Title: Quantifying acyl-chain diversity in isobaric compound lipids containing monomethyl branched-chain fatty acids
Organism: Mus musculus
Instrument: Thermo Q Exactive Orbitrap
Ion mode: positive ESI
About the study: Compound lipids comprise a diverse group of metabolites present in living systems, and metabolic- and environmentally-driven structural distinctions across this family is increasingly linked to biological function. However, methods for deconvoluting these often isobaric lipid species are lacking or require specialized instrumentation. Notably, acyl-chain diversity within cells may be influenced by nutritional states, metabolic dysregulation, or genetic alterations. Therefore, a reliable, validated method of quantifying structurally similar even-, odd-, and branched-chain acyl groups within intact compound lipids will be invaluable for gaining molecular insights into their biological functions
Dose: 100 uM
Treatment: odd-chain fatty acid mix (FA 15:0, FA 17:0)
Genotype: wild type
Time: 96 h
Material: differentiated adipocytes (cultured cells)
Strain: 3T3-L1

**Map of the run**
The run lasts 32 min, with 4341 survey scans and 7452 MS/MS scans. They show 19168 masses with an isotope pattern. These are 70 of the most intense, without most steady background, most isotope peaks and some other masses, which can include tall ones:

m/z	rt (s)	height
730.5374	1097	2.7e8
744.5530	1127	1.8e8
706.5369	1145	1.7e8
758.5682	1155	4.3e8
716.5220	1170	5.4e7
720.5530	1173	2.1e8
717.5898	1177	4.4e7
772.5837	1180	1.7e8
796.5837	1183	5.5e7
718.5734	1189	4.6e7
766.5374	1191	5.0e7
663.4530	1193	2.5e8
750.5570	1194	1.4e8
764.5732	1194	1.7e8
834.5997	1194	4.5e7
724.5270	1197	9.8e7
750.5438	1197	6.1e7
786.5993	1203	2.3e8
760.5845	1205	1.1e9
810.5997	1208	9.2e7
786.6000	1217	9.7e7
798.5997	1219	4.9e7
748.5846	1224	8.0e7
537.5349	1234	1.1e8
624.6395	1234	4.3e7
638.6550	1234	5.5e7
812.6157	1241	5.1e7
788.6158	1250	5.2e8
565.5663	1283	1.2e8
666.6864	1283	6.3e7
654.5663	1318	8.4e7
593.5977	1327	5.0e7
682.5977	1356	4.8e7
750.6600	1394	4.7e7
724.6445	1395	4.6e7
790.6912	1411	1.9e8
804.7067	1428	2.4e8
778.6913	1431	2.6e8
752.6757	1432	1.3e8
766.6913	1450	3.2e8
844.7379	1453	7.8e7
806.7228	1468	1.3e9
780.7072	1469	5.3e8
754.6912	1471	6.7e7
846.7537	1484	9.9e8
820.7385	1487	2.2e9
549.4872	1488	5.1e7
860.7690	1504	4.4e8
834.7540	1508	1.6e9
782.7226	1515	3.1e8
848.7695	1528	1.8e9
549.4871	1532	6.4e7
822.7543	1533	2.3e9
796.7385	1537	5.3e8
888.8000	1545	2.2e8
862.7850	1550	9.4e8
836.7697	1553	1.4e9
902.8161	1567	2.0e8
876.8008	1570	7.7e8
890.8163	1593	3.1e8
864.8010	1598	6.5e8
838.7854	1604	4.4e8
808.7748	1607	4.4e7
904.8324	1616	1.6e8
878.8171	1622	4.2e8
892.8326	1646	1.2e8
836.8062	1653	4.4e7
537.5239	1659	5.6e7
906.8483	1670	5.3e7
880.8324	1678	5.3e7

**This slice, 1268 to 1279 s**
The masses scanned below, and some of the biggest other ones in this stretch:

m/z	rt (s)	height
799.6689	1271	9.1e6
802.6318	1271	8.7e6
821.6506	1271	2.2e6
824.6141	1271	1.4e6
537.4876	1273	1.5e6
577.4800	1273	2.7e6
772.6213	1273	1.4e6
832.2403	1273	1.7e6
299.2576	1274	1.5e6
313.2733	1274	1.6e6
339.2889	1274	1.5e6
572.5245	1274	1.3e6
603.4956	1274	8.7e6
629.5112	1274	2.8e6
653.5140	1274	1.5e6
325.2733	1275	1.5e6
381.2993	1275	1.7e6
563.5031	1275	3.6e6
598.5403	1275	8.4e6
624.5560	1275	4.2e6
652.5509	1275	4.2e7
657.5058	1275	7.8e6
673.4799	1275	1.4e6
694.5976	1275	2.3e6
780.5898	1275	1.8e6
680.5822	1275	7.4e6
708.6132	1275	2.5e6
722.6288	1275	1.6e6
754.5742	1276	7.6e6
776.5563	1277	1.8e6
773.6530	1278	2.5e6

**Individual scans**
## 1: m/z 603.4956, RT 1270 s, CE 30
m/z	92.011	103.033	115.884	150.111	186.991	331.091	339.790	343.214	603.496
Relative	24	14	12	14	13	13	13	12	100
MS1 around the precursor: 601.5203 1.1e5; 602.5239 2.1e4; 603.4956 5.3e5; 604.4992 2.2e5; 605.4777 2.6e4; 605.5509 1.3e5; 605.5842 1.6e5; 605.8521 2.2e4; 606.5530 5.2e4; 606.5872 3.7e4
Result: The ion is C36H68NaO5+. This ion alone may not settle the call.

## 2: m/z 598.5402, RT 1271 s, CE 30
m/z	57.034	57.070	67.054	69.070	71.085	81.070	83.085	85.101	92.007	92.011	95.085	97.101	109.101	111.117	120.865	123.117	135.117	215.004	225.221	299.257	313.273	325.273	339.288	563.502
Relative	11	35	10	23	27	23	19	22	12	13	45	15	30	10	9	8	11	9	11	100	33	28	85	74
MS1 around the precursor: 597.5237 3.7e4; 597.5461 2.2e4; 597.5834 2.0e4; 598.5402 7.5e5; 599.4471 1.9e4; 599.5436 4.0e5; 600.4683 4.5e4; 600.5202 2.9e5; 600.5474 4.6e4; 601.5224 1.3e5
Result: DG 33:1, C36H68O5, [M+NH4]+; diacylglycerol by its class-specific fragments.
Assigned peaks:
m/z 563.502 C36H67O4+ (loss of H2O + NH3)
m/z 339.288 C21H39O3+
m/z 325.273 C20H37O3+
m/z 313.273 C19H37O3+
m/z 299.257 C18H35O3+
m/z 225.221 C15H29O+
m/z 135.117 C10H15+
m/z 123.117 C9H15+
m/z 111.117 C8H15+
m/z 109.101 C8H13+
m/z 97.101 C7H13+
m/z 95.085 C7H11+
m/z 85.101 C6H13+
m/z 83.085 C6H11+
m/z 81.070 C6H9+
m/z 71.085 C5H11+
m/z 69.070 C5H9+
m/z 67.054 C5H7+
m/z 57.070 C4H9+
m/z 57.034 C3H5O+

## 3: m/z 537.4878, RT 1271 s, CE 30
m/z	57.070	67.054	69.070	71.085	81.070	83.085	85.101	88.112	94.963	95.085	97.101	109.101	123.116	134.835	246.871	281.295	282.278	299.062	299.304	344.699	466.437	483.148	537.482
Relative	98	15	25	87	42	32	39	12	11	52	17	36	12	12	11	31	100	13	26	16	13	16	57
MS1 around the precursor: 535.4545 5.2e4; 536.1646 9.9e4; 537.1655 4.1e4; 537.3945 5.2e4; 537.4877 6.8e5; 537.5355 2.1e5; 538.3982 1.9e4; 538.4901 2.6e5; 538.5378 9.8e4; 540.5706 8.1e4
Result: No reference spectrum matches. Formula: undetermined. Small ions: 123.116 C9H15+, 109.101 C8H13+, 97.101 C7H13+, 95.085 C7H11+, 88.112 C5H14N+, 85.101 C6H13+, 83.085 C6H11+, 81.070 C6H9+, 71.085 C5H11+, 69.070 C5H9+, 67.054 C5H7+, 57.070 C4H9+.

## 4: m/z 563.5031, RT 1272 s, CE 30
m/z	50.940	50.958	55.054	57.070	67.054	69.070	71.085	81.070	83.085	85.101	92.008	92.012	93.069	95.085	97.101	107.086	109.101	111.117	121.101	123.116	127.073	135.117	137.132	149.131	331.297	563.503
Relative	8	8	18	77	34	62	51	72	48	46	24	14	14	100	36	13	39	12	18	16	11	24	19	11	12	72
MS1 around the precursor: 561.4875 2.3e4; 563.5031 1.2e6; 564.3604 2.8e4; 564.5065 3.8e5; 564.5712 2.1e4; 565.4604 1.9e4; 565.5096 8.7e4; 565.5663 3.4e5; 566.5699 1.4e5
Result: The ion is C36H67O4+. (p = 0.99). Class: Glycerolipids.
Assigned peaks:
m/z 563.503 precursor
m/z 149.131 C11H17+
m/z 137.132 C10H17+
m/z 135.117 C10H15+
m/z 123.116 C9H15+
m/z 121.101 C9H13+
m/z 111.117 C8H15+
m/z 109.101 C8H13+
m/z 107.086 C8H11+
m/z 97.101 C7H13+
m/z 95.085 C7H11+
m/z 93.069 C7H9+
m/z 85.101 C6H13+
m/z 83.085 C6H11+
m/z 81.070 C6H9+
m/z 71.085 C5H11+
m/z 69.070 C5H9+
m/z 67.054 C5H7+
m/z 57.070 C4H9+
m/z 55.054 C4H7+

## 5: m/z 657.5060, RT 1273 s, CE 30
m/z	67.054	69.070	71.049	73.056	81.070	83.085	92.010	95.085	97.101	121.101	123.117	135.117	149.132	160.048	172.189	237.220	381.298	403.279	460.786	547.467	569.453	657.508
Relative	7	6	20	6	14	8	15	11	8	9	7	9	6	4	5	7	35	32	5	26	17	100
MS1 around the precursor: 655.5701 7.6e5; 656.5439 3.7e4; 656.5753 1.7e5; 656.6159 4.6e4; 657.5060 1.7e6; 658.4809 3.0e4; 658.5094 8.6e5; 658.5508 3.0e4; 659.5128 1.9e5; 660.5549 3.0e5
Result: Tentative composition C39H70NaO6+.
Assigned peaks:
m/z 657.508 precursor
m/z 569.453 C35H62NaO4+ (loss of C4H8O2)
m/z 547.467 C33H64NaO4+
m/z 381.298 C23H41O4+
m/z 237.220 C16H29O+
m/z 149.132 C11H17+
m/z 135.117 C10H15+
m/z 123.117 C9H15+
m/z 121.101 C9H13+
m/z 97.101 C7H13+
m/z 95.085 C7H11+
m/z 83.085 C6H11+
m/z 81.070 C6H9+
m/z 71.049 C4H7O+
m/z 69.070 C5H9+
m/z 67.054 C5H7+

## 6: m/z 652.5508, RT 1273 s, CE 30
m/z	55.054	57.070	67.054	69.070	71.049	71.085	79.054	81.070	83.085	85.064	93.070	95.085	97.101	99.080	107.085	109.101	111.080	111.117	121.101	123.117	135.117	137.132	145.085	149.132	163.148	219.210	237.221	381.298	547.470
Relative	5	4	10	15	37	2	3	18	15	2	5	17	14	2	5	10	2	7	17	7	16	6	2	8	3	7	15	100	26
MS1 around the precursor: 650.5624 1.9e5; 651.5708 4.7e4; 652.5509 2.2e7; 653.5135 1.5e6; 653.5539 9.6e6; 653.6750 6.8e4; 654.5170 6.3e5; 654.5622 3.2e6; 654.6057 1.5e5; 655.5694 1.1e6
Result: Elutes with scan 5, and the two masses fit one molecule, C39H70O6, as [M+Na]+ there and [M+NH4]+ here. That would make the ion C39H74NO6+.
Assigned peaks:
m/z 547.470 C35H63O4+
m/z 381.298 C23H41O4+
m/z 237.221 C16H29O+
m/z 219.210 C16H27+
m/z 149.132 C11H17+
m/z 137.132 C10H17+
m/z 135.117 C10H15+
m/z 123.117 C9H15+
m/z 121.101 C9H13+
m/z 111.117 C8H15+
m/z 109.101 C8H13+
m/z 107.085 C8H11+
m/z 97.101 C7H13+
m/z 95.085 C7H11+
m/z 93.070 C7H9+
m/z 83.085 C6H11+
m/z 81.070 C6H9+
m/z 71.049 C4H7O+
m/z 69.070 C5H9+
m/z 67.054 C5H7+
m/z 57.070 C4H9+
m/z 55.054 C4H7+

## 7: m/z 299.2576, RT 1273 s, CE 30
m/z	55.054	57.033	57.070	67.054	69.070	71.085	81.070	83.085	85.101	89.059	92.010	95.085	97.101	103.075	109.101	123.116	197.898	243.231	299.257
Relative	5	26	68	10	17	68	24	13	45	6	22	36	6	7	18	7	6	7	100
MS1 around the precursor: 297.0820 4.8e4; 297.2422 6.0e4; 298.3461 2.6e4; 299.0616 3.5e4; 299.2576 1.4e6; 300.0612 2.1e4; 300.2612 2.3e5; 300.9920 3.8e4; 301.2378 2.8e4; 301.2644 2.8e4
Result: Elutes with scan 2, which has this ion among its fragments, so it may be a piece broken off in the ion source. Without that clue: The ion is C18H35O3+. (p = 1.00). Class: Glycerolipids.
Assigned peaks:
m/z 299.257 precursor
m/z 243.231 C15H31O2+ (loss of C3H4O)
m/z 123.116 C9H15+
m/z 109.101 C8H13+
m/z 103.075 C5H11O2+
m/z 97.101 C7H13+
m/z 95.085 C7H11+
m/z 85.101 C6H13+
m/z 83.085 C6H11+
m/z 81.070 C6H9+
m/z 71.085 C5H11+
m/z 69.070 C5H9+
m/z 67.054 C5H7+
m/z 57.070 C4H9+
m/z 57.033 C3H5O+
m/z 55.054 C4H7+

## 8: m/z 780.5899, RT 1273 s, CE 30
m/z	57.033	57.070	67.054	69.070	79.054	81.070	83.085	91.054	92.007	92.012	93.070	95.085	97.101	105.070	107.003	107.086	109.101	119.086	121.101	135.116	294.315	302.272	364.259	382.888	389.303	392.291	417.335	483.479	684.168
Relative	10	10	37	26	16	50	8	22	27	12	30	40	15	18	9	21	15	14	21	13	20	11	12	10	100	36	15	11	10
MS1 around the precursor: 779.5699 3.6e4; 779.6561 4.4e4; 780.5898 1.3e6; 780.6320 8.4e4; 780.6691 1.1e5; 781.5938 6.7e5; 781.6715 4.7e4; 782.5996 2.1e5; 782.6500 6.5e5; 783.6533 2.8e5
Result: The ion is C45H83NO7P+. (p = 1.00). Class: Glycerophospholipids.
Assigned peaks:
m/z 483.479 C34H61N+•
m/z 417.335 C27H45O3+
m/z 392.291 C20H43NO4P+
m/z 389.303 C25H41O3+
m/z 364.259 C18H39NO4P+
m/z 294.315 C20H40N+
m/z 135.116 C10H15+
m/z 121.101 C9H13+
m/z 119.086 C9H11+
m/z 109.101 C8H13+
m/z 107.086 C8H11+
m/z 105.070 C8H9+
m/z 97.101 C7H13+
m/z 95.085 C7H11+
m/z 93.070 C7H9+
m/z 91.054 C7H7+
m/z 83.085 C6H11+
m/z 81.070 C6H9+
m/z 79.054 C6H7+
m/z 69.070 C5H9+
m/z 67.054 C5H7+
m/z 57.070 C4H9+
m/z 57.033 C3H5O+

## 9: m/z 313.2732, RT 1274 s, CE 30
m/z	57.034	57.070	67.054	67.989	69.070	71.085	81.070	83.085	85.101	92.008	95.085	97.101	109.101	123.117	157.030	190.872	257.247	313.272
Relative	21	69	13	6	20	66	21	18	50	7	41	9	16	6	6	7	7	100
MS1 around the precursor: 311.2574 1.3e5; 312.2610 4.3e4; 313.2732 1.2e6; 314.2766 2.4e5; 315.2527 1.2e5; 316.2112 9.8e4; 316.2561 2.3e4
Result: Elutes with scan 2, which has this ion among its fragments, so it may be a piece broken off in the ion source. Without that clue: The ion is C19H37O3+. (p = 1.00). Class: Glycerolipids. May be an in-source fragment.
Assigned peaks:
m/z 313.272 precursor
m/z 257.247 C16H33O2+ (loss of C3H4O)
m/z 123.117 C9H15+
m/z 109.101 C8H13+
m/z 97.101 C7H13+
m/z 95.085 C7H11+
m/z 85.101 C6H13+
m/z 83.085 C6H11+
m/z 81.070 C6H9+
m/z 71.085 C5H11+
m/z 69.070 C5H9+
m/z 67.054 C5H7+
m/z 57.070 C4H9+
m/z 57.034 C3H5O+

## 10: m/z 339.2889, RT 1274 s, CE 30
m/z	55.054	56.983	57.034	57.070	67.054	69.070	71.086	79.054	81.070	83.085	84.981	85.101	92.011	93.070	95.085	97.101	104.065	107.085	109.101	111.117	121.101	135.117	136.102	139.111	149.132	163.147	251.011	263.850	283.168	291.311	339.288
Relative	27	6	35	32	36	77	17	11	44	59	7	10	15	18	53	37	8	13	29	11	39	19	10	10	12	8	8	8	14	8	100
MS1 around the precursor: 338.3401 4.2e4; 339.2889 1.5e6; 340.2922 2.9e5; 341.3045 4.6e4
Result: Elutes with scan 2, which has this ion among its fragments, so it may be a piece broken off in the ion source. From this scan alone: The ion is C21H39O3+. (p = 1.00). Class: Glycerolipids.
Assigned peaks:
m/z 339.288 precursor
m/z 163.147 C12H19+
m/z 149.132 C11H17+
m/z 139.111 C9H15O+
m/z 135.117 C10H15+
m/z 121.101 C9H13+
m/z 111.117 C8H15+
m/z 109.101 C8H13+
m/z 107.085 C8H11+
m/z 97.101 C7H13+
m/z 95.085 C7H11+
m/z 93.070 C7H9+
m/z 85.101 C6H13+
m/z 83.085 C6H11+
m/z 81.070 C6H9+
m/z 79.054 C6H7+
m/z 71.086 C5H11+
m/z 69.070 C5H9+
m/z 67.054 C5H7+
m/z 57.070 C4H9+
m/z 57.034 C3H5O+
m/z 55.054 C4H7+

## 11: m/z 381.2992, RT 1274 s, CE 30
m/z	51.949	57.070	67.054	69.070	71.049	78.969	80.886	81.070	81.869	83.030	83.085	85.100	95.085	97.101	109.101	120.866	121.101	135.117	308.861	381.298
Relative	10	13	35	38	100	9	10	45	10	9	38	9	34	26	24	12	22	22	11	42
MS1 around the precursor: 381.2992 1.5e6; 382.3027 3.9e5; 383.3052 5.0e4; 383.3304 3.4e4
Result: Appears at about the same time as scan 5, which has this ion among its fragments, so it may be a piece formed before the scan. Going by this scan only: The ion is C23H41O4+. May be an in-source fragment. (p = 0.99).
Assigned peaks:
m/z 381.298 precursor
m/z 135.117 C10H15+
m/z 121.101 C9H13+
m/z 109.101 C8H13+
m/z 97.101 C7H13+
m/z 95.085 C7H11+
m/z 85.100 C6H13+
m/z 83.085 C6H11+
m/z 81.070 C6H9+
m/z 71.049 C4H7O+
m/z 69.070 C5H9+
m/z 67.054 C5H7+
m/z 57.070 C4H9+

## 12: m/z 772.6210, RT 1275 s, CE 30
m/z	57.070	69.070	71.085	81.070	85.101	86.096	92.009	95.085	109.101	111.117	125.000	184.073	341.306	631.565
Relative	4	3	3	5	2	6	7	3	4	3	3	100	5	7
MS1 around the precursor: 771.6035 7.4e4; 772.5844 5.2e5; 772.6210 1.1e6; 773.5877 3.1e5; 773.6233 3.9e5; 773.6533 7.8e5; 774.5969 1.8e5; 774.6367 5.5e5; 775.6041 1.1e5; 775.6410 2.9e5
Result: [M+H]+ of PC O-36:2, C44H86NO7P (rule-based lipid annotation).
Assigned peaks:
m/z 631.565 C41H75O4+
m/z 184.073 C5H15NO4P+
m/z 109.101 C8H13+
m/z 86.096 C5H12N+
m/z 81.070 C6H9+

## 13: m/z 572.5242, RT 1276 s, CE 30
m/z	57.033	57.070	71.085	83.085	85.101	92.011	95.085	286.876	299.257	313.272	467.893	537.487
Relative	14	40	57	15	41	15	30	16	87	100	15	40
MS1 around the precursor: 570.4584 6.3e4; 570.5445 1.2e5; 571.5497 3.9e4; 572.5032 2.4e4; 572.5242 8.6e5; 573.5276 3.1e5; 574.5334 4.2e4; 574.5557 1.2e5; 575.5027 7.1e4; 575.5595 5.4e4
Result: diacylglycerol; DG 15:0_16:0; C34H66O5; [M+NH4]+.
Assigned peaks:
m/z 537.487 C34H65O4+ (loss of H2O + NH3)
m/z 299.257 C18H35O3+
m/z 95.085 C7H11+
m/z 85.101 C6H13+
m/z 83.085 C6H11+
m/z 71.085 C5H11+
m/z 57.070 C4H9+
m/z 57.033 C3H5O+

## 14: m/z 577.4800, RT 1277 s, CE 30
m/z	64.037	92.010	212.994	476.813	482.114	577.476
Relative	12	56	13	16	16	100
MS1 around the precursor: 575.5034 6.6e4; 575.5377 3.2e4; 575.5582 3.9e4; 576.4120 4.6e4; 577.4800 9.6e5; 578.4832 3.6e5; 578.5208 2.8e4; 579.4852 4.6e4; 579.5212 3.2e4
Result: Elutes with scan 13, and the two masses fit one molecule, C34H66O5, as [M+NH4]+ there and [M+Na]+ here. The ion is then C34H66NaO5+.

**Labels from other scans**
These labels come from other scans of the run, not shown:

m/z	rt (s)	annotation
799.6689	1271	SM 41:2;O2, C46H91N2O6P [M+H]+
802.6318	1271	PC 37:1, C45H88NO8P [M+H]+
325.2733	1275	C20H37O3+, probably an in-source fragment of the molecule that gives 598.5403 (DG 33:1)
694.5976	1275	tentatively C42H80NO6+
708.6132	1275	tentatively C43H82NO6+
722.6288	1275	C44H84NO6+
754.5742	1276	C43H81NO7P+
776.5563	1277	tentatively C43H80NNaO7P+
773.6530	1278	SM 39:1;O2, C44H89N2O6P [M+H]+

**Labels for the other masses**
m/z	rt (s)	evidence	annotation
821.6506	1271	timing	probably [M+Na]+ of the molecule that gives 799.6689 (SM 41:2;O2)
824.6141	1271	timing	probably [M+Na]+ of the molecule that gives 802.6318 (PC 37:1)
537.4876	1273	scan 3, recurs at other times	not assigned (perhaps background, or a peak's tail)
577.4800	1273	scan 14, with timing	probably [M+Na]+ of the molecule that gives 572.5245 (DG 15:0_16:0)
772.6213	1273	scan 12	PC O-36:2, C44H86NO7P [M+H]+
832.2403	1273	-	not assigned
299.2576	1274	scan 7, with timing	C18H35O3+, probably an in-source fragment of the molecule that gives 598.5403 (DG 33:1)
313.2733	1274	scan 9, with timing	C19H37O3+, probably an in-source fragment of the molecule that gives 598.5403 (DG 33:1)
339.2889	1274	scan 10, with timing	C21H39O3+, probably an in-source fragment of the molecule that gives 598.5403 (DG 33:1)
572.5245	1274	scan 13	DG 15:0_16:0, C34H66O5 [M+NH4]+
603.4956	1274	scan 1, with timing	probably [M+Na]+ of the molecule that gives 598.5403 (DG 33:1)
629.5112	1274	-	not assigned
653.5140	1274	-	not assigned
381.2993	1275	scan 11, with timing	C23H41O4+, probably an in-source fragment of the molecule that gives 652.5509 (tentatively C39H70O6)
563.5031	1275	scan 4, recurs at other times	C36H67O4+ (perhaps background, or a peak's tail)
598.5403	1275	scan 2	DG 33:1, C36H68O5 [M+NH4]+
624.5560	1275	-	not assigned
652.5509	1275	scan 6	tentatively C39H74NO6+, which with 657.5058, 673.4799 and 381.2993 fits [M+NH4]+ of C39H70O6
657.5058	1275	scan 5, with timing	probably [M+Na]+ of the molecule that gives 652.5509 (tentatively C39H70O6)
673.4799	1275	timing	probably [M+K]+ of the molecule that gives 652.5509 (tentatively C39H70O6)
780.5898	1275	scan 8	C45H83NO7P+
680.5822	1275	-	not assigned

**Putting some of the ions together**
- At 1271 s, 2 masses probably come from one molecule, SM 41:2;O2 (C46H91N2O6P): 799.6689 [M+H]+ and 821.6506 [M+Na]+.
- At 1271 s, 2 masses probably come from one molecule, PC 37:1 (C45H88NO8P): 802.6318 [M+H]+ and 824.6141 [M+Na]+.
- At 1274 s, 2 masses probably come from one molecule, DG 15:0_16:0 (C34H66O5): 572.5245 [M+NH4]+ and 577.4800 [M+Na]+.
- At 1275 s, 6 masses probably come from one molecule, DG 33:1 (C36H68O5): 598.5403 [M+NH4]+, 603.4956 [M+Na]+, 299.2576 fragment, 313.2733 fragment, 325.2733 fragment and 339.2889 fragment.
- At 1275 s, 4 masses probably come from one molecule, C39H70O6: 652.5509 [M+NH4]+, 657.5058 [M+Na]+, 673.4799 [M+K]+ and 381.2993 fragment.